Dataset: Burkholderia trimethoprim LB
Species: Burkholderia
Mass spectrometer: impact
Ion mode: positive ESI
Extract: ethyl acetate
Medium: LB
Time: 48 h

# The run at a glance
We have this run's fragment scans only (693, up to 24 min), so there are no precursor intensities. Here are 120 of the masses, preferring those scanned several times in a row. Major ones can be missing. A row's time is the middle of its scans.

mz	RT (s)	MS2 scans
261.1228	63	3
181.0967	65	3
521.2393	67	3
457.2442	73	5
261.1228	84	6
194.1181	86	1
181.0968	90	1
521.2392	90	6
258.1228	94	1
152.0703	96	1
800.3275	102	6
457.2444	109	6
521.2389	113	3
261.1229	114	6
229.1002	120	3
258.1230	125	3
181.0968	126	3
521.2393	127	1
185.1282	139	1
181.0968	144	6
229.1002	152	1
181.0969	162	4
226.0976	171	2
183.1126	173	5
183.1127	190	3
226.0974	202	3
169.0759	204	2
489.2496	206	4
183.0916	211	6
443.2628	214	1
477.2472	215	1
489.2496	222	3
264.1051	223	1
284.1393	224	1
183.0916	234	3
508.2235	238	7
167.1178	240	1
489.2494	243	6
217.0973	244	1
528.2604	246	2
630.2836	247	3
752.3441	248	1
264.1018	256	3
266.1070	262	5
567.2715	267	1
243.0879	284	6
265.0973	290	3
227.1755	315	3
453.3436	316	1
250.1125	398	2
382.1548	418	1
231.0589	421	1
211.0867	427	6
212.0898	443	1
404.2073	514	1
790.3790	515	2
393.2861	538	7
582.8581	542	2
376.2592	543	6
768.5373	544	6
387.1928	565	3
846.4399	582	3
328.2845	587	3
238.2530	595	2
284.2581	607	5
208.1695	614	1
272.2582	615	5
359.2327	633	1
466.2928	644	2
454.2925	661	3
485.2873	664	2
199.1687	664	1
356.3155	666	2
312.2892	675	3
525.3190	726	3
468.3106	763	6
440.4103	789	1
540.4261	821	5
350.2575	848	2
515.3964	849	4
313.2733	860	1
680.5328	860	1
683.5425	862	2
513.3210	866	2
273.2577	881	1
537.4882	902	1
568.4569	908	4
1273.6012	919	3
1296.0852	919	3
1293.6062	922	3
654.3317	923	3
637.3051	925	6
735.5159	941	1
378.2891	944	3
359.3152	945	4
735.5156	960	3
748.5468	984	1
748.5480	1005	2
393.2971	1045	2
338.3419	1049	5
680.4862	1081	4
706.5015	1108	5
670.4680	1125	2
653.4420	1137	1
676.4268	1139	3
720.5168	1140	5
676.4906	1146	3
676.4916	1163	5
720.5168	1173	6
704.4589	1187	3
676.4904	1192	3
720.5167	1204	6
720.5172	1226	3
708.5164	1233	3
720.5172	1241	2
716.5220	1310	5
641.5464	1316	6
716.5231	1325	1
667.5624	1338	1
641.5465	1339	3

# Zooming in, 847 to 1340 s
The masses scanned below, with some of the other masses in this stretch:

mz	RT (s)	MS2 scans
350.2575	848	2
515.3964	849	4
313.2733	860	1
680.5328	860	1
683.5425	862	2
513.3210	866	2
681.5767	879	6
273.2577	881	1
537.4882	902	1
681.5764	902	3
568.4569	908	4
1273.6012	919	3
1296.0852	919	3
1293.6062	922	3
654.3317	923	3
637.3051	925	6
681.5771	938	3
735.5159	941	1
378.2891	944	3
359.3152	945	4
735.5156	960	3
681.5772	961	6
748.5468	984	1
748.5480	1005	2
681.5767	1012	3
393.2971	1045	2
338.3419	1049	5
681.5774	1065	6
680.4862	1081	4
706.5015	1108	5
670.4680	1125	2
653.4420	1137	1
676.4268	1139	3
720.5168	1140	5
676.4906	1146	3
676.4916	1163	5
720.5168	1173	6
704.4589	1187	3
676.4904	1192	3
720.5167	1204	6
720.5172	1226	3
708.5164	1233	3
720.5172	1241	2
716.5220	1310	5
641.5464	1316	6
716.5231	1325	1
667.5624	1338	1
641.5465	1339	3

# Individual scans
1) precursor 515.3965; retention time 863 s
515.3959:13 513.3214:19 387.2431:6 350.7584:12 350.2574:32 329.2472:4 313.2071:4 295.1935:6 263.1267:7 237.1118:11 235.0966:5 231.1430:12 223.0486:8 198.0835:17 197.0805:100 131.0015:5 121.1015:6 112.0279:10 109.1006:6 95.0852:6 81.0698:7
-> Fragments with one fitting formula: 121.1015 C9H13+, 109.1006 C8H13+, 95.0852 C7H11+, 81.0698 C6H9+. No confident formula. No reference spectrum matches.

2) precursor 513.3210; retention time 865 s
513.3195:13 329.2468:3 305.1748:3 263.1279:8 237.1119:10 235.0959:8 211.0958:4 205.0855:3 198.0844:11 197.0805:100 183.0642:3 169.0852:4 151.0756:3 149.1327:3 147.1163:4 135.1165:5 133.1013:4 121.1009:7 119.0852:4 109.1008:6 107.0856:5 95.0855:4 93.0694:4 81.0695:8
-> Formula candidates: C31H45O6+ 0.88. Assuming C31H45O6+: assigned ions: 263.1279 C15H19O4+, 237.1119 C13H17O4+, 235.0959 C13H15O4+, 197.0805 C10H13O4+, 169.0852 C9H13O3+, 135.1165 C10H15+, 121.1009 C9H13+, 119.0852 C9H11+, 109.1008 C8H13+, 107.0856 C8H11+, 95.0855 C7H11+, 93.0694 C7H9+, 81.0695 C6H9+. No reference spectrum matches.

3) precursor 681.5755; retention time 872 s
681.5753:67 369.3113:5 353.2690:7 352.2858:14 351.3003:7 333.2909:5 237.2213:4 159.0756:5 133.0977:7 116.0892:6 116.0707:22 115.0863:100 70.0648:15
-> Tentatively CCCCCCCCCCCCCC(CC(=O)NC(CCCN)C(=O)O)OC(=O)CC(O)CCCCCCCC1CC1CCCCCC or a related isomer (C40H76N2O6, [M+H]+). Estimated probability 0.53. Class: Carboxylic acids and derivatives.
Peak assignments:
- 681.5753 precursor
- 369.3113 C21H41N2O3+
- 353.2690 C21H37O4+
- 352.2858 C24H36N2+•
- 351.3003 C21H39N2O2+
- 237.2213 C16H29O+
- 159.0756 C6H11N2O3+
- 133.0977 C5H13N2O2+
- 116.0707 C5H10NO2+
- 115.0863 C5H11N2O+
- 70.0648 C4H8N+

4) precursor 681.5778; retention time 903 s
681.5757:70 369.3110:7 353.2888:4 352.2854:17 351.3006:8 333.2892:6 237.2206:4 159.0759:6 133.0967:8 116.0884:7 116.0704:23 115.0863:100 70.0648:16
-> Tentatively CCCCCCCCCCCCCC(CC(=O)NC(CCCN)C(=O)O)OC(=O)CC(O)CCCCCCCC1CC1CCCCCC or a related isomer (C40H76N2O6, [M+H]+). Estimated probability 0.53.
Peak assignments:
- 681.5757 precursor
- 369.3110 C21H41N2O3+
- 352.2854 C21H38NO3+
- 351.3006 C21H39N2O2+
- 333.2892 C21H37N2O+
- 237.2206 C16H29O+
- 159.0759 C6H11N2O3+
- 133.0967 C5H13N2O2+
- 116.0704 C5H10NO2+
- 115.0863 C5H11N2O+
- 70.0648 C4H8N+

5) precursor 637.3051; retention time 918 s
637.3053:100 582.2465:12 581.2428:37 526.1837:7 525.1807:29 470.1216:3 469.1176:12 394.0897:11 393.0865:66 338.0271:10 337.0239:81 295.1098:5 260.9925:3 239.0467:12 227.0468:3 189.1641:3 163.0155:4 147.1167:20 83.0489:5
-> Best ion formula, uncertain: C33H51O8P2+. Estimated probability 0.58.
Peak assignments:
- 637.3053 precursor
- 581.2428 C29H43O8P2+ loss of C4H8
- 525.1807 C25H35O8P2+
- 469.1176 C21H27O8P2+
- 393.0865 C15H23O8P2+
- 337.0239 C11H15O8P2+
- 295.1098 C15H20O4P+
- 239.0467 C11H12O4P+
- 163.0155 C5H8O4P+
- 147.1167 C11H15+
- 83.0489 C5H7O+
Structure candidates for C33H50O8P2 [M+H]+, most likely first:
- CC(C)(C)c1ccc(OP2(=O)OCC3(CO2)COP(=O)(Oc2ccc(C(C)(C)C)cc2C(C)(C)C)OC3)c(C(C)(C)C)c1: 47%
- not listed: 53%

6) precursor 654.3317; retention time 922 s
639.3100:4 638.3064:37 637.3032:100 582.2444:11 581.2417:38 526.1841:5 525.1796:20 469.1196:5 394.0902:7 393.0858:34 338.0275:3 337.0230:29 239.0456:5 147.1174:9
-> [M+NH4]+ of C33H50O8P2; best candidate, uncertain: CC(C)(C)c1ccc(OP2(=O)OCC3(CO2)COP(=O)(Oc2ccc(C(C)(C)C)cc2C(C)(C)C)OC3)c(C(C)(C)C)c1. This scan alone may not settle the call. Estimated probability 0.57.
Peak assignments:
- 637.3032 C33H51O8P2+ loss of NH3
- 581.2417 C29H43O8P2+ loss of C4H11N
- 525.1796 C25H35O8P2+
- 393.0858 C15H23O8P2+
- 337.0230 C11H15O8P2+
- 239.0456 C11H12O4P+
- 147.1174 C11H15+
Structure candidates for C33H50O8P2 [M+NH4]+, most likely first:
- CC(C)(C)c1ccc(OP2(=O)OCC3(CO2)COP(=O)(Oc2ccc(C(C)(C)C)cc2C(C)(C)C)OC3)c(C(C)(C)C)c1: 57%
- not listed: 43%

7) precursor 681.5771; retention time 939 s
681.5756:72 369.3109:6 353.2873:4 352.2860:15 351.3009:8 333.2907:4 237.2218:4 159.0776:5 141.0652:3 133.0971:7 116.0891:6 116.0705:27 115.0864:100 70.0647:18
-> Tentatively CCCCCCCCCCCCCC(CC(=O)NC(CCCN)C(=O)O)OC(=O)CC(O)CCCCCCCC1CC1CCCCCC or a related isomer (C40H76N2O6, [M+H]+). Estimated probability 0.53.
Peak assignments:
- 681.5756 precursor
- 369.3109 C21H41N2O3+
- 352.2860 C24H36N2+•
- 351.3009 C21H39N2O2+
- 333.2907 C21H37N2O+
- 237.2218 C16H29O+
- 133.0971 C5H13N2O2+
- 116.0705 C5H10NO2+
- 115.0864 C5H11N2O+
- 70.0647 C4H8N+

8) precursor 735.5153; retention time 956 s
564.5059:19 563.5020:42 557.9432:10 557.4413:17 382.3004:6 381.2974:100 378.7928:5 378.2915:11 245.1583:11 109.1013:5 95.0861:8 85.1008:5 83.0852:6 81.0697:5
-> Best ion formula, uncertain: C39H76O10P+.

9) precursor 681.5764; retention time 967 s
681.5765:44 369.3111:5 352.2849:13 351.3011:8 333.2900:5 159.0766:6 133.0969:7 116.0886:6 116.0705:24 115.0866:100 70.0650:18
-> Tentatively CCCCCCCCCCCCCC(CC(=O)NC(CCCN)C(=O)O)OC(=O)CC(O)CCCCCCCC1CC1CCCCCC or a related isomer (C40H76N2O6, [M+H]+). Estimated probability 0.53.
Peak assignments:
- 681.5765 precursor
- 369.3111 C21H41N2O3+
- 352.2849 C21H38NO3+
- 351.3011 C21H39N2O2+
- 333.2900 C21H37N2O+
- 159.0766 C6H11N2O3+
- 133.0969 C5H13N2O2+
- 116.0705 C5H10NO2+
- 115.0866 C5H11N2O+
- 70.0650 C4H8N+

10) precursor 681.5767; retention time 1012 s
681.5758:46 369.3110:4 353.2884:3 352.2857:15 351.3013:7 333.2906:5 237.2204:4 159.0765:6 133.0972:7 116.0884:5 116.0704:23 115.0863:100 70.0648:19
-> Tentatively CCCCCCCCCCCCCC(CC(=O)NC(CCCN)C(=O)O)OC(=O)CC(O)CCCCCCCC1CC1CCCCCC or a related isomer (C40H76N2O6, [M+H]+). Estimated probability 0.53.
Peak assignments:
- 681.5758 precursor
- 369.3110 C21H41N2O3+
- 352.2857 C24H36N2+•
- 351.3013 C21H39N2O2+
- 333.2906 C21H37N2O+
- 159.0765 C6H11N2O3+
- 133.0972 C5H13N2O2+
- 116.0704 C5H10NO2+
- 115.0863 C5H11N2O+
- 70.0648 C4H8N+

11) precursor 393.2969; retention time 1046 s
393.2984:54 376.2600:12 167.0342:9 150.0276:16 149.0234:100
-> C22H42NaO4+; most likely C22H42O4 as [M+Na]+. No structure assigned.

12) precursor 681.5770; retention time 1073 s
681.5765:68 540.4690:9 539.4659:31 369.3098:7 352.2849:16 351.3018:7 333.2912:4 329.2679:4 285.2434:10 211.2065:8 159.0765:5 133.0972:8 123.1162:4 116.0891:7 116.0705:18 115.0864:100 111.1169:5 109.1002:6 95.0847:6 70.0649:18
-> Tentatively CCCCCCCCCCCCCC(CC(=O)NC(CCCN)C(=O)O)OC(=O)CC(O)CCCCCCCC1CC1CCCCCC or a related isomer (C40H76N2O6, [M+H]+). Estimated probability 0.52.
Peak assignments:
- 681.5765 precursor
- 539.4659 C33H63O5+
- 369.3098 C21H41N2O3+
- 352.2849 C21H38NO3+
- 159.0765 C6H11N2O3+
- 133.0972 C5H13N2O2+
- 116.0705 C5H10NO2+
- 115.0864 C5H11N2O+
- 111.1169 C8H15+
- 109.1002 C8H13+
- 95.0847 C7H11+
- 70.0649 C4H8N+

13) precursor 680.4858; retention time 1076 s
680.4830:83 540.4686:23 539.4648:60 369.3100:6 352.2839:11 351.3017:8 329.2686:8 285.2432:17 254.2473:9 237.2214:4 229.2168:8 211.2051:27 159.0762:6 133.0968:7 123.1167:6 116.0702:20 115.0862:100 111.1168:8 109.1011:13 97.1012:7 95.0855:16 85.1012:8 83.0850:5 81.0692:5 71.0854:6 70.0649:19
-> Composition C35H71NO9P+; not identified further. Estimated probability 0.97. Class: Glycerophospholipids. This scan alone may not settle the call.
Peak assignments:
- 680.4830 precursor
- 539.4648 C33H63O5+
- 352.2839 C21H38NO3+
- 351.3017 C19H44O3P+
- 329.2686 C19H37O4+
- 254.2473 C16H32NO+
- 237.2214 C16H29O+
- 229.2168 C14H29O2+
- 211.2051 C14H27O+
- 123.1167 C9H15+
- 116.0702 C5H10NO2+
- 111.1168 C8H15+
- 109.1011 C8H13+
- 97.1012 C7H13+
- 95.0855 C7H11+
- 85.1012 C6H13+
- 83.0850 C6H11+
- 81.0692 C6H9+
- 71.0854 C5H11+
- 70.0649 C4H8N+

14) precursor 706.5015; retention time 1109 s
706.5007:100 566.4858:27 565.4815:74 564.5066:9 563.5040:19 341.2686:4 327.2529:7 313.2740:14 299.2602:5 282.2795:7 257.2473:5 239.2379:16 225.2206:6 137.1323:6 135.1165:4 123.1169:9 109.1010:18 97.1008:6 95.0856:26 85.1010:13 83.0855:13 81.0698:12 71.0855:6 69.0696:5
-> Tentatively CCCCCCCCCCCCCCCC(=O)NCCOP(=O)(O)OCC(COC(=O)CCCCC)OC(=O)CCCCCCCCC or a related isomer (C37H72NO9P, [M+H]+). Estimated probability 0.52.
Peak assignments:
- 706.5007 precursor
- 565.4815 C35H65O5+
- 563.5040 C36H67O4+
- 341.2686 C20H37O4+
- 327.2529 C19H35O4+
- 313.2740 C19H37O3+
- 282.2795 C18H36NO+
- 257.2473 C16H33O2+
- 225.2206 C15H29O+
- 137.1323 C10H17+
- 135.1165 C10H15+
- 123.1169 C9H15+
- 109.1010 C8H13+
- 97.1008 C7H13+
- 95.0856 C7H11+
- 85.1010 C6H13+
- 83.0855 C6H11+
- 81.0698 C6H9+
- 71.0855 C5H11+
- 69.0696 C5H9+

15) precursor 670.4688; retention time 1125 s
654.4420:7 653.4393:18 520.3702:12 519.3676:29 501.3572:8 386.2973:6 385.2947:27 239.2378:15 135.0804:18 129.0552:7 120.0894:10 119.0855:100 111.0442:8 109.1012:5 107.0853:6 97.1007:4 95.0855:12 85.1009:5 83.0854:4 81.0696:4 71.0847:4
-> Best ion formula, uncertain: C40H64NO7+. Estimated probability 0.70.
Peak assignments:
- 653.4393 C40H61O7+ loss of NH3
- 519.3676 C31H51O6+
- 501.3572 C31H49O5+
- 385.2947 C22H41O5+
- 135.0804 C9H11O+
- 129.0552 C6H9O3+
- 119.0855 C9H11+
- 111.0442 C6H7O2+
- 109.1012 C8H13+
- 107.0853 C8H11+
- 97.1007 C7H13+
- 95.0855 C7H11+
- 85.1009 C6H13+
- 83.0854 C6H11+
- 81.0696 C6H9+
Structure candidates for C40H60O7 [M+NH4]+, most likely first:
- CCCCCCCCCCCCCCCC(=O)OCC(O)C1OC(c2ccc(C)c(C)c2)OC2COC(c3ccc(C)c(C)c3)OC21 (in silico): 11%
- CCCCCCCCCCCCCCCC(=O)OC(CO)C1OC(c2ccc(C)c(C)c2)OC2COC(c3ccc(C)c(C)c3)OC21 (in silico): 3%
- not listed: 86%

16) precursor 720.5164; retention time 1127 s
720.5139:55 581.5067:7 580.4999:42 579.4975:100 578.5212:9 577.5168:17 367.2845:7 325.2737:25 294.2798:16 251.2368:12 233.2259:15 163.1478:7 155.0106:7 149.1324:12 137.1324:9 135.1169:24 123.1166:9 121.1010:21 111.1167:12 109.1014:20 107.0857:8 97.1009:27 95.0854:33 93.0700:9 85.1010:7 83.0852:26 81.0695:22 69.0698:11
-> A weak lead: PE 33:1;O, C38H74NO9P, [M+H]+. Estimated probability 0.88.
Peak assignments:
- 720.5139 precursor
- 581.5067 C36H70O3P+
- 579.4975 C36H67O5+
- 577.5168 C37H69O4+
- 367.2845 C22H39O4+
- 325.2737 C20H37O3+
- 294.2798 C19H36NO+
- 251.2368 C17H31O+
- 233.2259 C17H29+
- 163.1478 C12H19+
- 155.0106 C3H8O5P+
- 149.1324 C11H17+
- 137.1324 C10H17+
- 135.1169 C10H15+
- 123.1166 C9H15+
- 121.1010 C9H13+
- 111.1167 C8H15+
- 109.1014 C8H13+
- 107.0857 C8H11+
- 97.1009 C7H13+
- 95.0854 C7H11+
- 93.0700 C7H9+
- 85.1010 C6H13+
- 83.0852 C6H11+
- 81.0695 C6H9+
- 69.0698 C5H9+

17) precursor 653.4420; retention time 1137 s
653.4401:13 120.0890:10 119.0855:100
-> Best ion formula, uncertain: C40H61O7+. Another ion of the same compound would help confirm this. Estimated probability 0.65.
Peak assignments:
- 653.4401 precursor
- 119.0855 C9H11+

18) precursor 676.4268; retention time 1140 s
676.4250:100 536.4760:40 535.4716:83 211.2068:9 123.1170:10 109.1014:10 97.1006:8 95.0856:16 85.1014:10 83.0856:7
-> Fragments with one fitting formula: 123.1170 C9H15+, 109.1014 C8H13+, 97.1006 C7H13+, 95.0856 C7H11+, 85.1014 C6H13+, 83.0856 C6H11+. No confident formula. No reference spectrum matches.

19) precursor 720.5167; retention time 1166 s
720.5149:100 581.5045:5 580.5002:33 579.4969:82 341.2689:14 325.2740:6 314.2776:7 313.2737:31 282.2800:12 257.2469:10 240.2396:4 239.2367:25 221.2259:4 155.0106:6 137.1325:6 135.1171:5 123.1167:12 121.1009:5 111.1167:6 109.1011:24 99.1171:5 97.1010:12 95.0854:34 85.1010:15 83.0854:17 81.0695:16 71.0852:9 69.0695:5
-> Best ion formula, uncertain: C38H75NO9P+. Estimated probability 0.57.
Peak assignments:
- 720.5149 precursor
- 579.4969 C36H67O5+
- 341.2689 C20H37O4+
- 325.2740 C20H37O3+
- 313.2737 C19H37O3+
- 257.2469 C16H33O2+
- 239.2367 C16H31O+
- 221.2259 C16H29+
- 155.0106 C3H8O5P+
- 137.1325 C10H17+
- 135.1171 C10H15+
- 123.1167 C9H15+
- 121.1009 C9H13+
- 111.1167 C8H15+
- 109.1011 C8H13+
- 99.1171 C7H15+
- 97.1010 C7H13+
- 95.0854 C7H11+
- 85.1010 C6H13+
- 83.0854 C6H11+
- 81.0695 C6H9+
- 71.0852 C5H11+
- 69.0695 C5H9+

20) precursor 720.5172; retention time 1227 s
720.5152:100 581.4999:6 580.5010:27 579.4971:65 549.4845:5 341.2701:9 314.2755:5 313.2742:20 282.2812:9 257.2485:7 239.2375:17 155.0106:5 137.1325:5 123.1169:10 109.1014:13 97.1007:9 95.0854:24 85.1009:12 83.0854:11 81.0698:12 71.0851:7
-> Best ion formula, uncertain: C38H75NO9P+. Estimated probability 0.57.
Peak assignments:
- 720.5152 precursor
- 579.4971 C36H67O5+
- 341.2701 C23H35NO+•
- 313.2742 C19H37O3+
- 239.2375 C16H31O+
- 155.0106 C3H8O5P+
- 137.1325 C10H17+
- 123.1169 C9H15+
- 109.1014 C8H13+
- 97.1007 C7H13+
- 95.0854 C7H11+
- 85.1009 C6H13+
- 83.0854 C6H11+
- 81.0698 C6H9+
- 71.0851 C5H11+

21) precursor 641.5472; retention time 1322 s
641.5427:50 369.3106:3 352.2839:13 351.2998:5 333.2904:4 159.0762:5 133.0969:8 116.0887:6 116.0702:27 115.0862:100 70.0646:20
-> C37H73N2O6+; most likely C37H72N2O6 as [M+H]+. No structure assigned. Estimated probability 0.84.
Peak assignments:
- 641.5427 precursor
- 352.2839 C21H38NO3+
- 351.2998 C21H39N2O2+
- 159.0762 C6H11N2O3+
- 133.0969 C5H13N2O2+
- 116.0702 C5H10NO2+
- 115.0862 C5H11N2O+
- 70.0646 C4H8N+

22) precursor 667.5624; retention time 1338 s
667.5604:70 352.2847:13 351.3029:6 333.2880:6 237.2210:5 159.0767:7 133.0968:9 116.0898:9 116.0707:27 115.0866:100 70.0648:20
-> Best ion formula, uncertain: C39H75N2O6+. Estimated probability 0.88. Class: Carboxylic acids and derivatives.
Peak assignments:
- 667.5604 precursor
- 352.2847 C21H38NO3+
- 351.3029 C26H39+
- 237.2210 C16H29O+
- 159.0767 C6H11N2O3+
- 133.0968 C5H13N2O2+
- 116.0707 C5H10NO2+
- 115.0866 C5H11N2O+
- 70.0648 C4H8N+

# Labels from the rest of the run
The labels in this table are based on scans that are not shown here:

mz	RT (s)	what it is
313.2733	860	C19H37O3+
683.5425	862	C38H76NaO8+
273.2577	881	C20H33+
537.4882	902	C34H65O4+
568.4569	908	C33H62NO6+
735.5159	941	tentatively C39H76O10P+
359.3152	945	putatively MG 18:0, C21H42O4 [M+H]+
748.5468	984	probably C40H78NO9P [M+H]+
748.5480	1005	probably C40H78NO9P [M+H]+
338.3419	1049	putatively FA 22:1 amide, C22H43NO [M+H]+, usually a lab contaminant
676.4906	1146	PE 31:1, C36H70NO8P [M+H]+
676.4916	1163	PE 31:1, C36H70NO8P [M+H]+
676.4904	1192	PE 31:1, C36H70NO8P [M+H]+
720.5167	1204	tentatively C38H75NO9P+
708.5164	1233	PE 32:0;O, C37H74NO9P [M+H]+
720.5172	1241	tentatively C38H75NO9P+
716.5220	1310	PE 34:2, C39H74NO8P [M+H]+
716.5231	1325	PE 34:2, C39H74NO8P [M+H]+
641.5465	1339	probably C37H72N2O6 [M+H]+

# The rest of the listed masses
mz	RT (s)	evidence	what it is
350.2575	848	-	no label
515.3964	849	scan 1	no label
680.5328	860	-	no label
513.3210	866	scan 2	no label
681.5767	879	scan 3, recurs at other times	tentatively CCCCCCCCCCCCCC(CC(=O)NC(CCCN)C(=O)O)OC(=O)CC(O)CCCCCCCC1CC1CCCCCC or an isomer, C40H76N2O6 [M+H]+ (perhaps background, or a peak's tail)
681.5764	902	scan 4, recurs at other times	tentatively CCCCCCCCCCCCCC(CC(=O)NC(CCCN)C(=O)O)OC(=O)CC(O)CCCCCCCC1CC1CCCCCC or an isomer, C40H76N2O6 [M+H]+ (perhaps background, or a peak's tail)
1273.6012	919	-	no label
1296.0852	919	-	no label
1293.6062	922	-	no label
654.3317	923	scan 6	tentatively CC(C)(C)c1ccc(OP2(=O)OCC3(CO2)COP(=O)(Oc2ccc(C(C)(C)C)cc2C(C)(C)C)OC3)c(C(C)(C)C)c1, C33H50O8P2 [M+NH4]+, usually a lab contaminant
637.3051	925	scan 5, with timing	probably [M+H]+ of the molecule that gives 654.3317 (C33H50O8P2), usually a lab contaminant
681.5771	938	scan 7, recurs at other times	tentatively CCCCCCCCCCCCCC(CC(=O)NC(CCCN)C(=O)O)OC(=O)CC(O)CCCCCCCC1CC1CCCCCC or an isomer, C40H76N2O6 [M+H]+ (perhaps background, or a peak's tail)
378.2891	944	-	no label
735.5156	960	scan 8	tentatively C39H76O10P+
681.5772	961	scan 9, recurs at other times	tentatively CCCCCCCCCCCCCC(CC(=O)NC(CCCN)C(=O)O)OC(=O)CC(O)CCCCCCCC1CC1CCCCCC or an isomer, C40H76N2O6 [M+H]+ (perhaps background, or a peak's tail)
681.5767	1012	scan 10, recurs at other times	tentatively CCCCCCCCCCCCCC(CC(=O)NC(CCCN)C(=O)O)OC(=O)CC(O)CCCCCCCC1CC1CCCCCC or an isomer, C40H76N2O6 [M+H]+ (perhaps background, or a peak's tail)
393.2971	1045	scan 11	probably C22H42O4 [M+Na]+
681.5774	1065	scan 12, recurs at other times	tentatively CCCCCCCCCCCCCC(CC(=O)NC(CCCN)C(=O)O)OC(=O)CC(O)CCCCCCCC1CC1CCCCCC or an isomer, C40H76N2O6 [M+H]+ (perhaps background, or a peak's tail)
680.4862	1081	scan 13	probably C35H71NO9P+
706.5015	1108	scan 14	tentatively CCCCCCCCCCCCCCCC(=O)NCCOP(=O)(O)OCC(COC(=O)CCCCC)OC(=O)CCCCCCCCC or an isomer, C37H72NO9P [M+H]+
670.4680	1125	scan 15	tentatively C40H64NO7+
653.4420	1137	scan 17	tentatively C40H61O7+
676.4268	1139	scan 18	no label
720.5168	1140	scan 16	tentatively PE 33:1;O, C38H74NO9P [M+H]+
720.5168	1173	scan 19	tentatively C38H75NO9P+
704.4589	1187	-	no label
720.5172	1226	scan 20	tentatively C38H75NO9P+
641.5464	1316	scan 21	probably C37H72N2O6 [M+H]+
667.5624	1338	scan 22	tentatively C39H75N2O6+

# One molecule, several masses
- At 923 s, 2 masses probably come from one molecule, tentatively CC(C)(C)c1ccc(OP2(=O)OCC3(CO2)COP(=O)(Oc2ccc(C(C)(C)C)cc2C(C)(C)C)OC3)c(C(C)(C)C)c1 (C33H50O8P2), usually a lab contaminant: 654.3317 [M+NH4]+ and 637.3051 [M+H]+.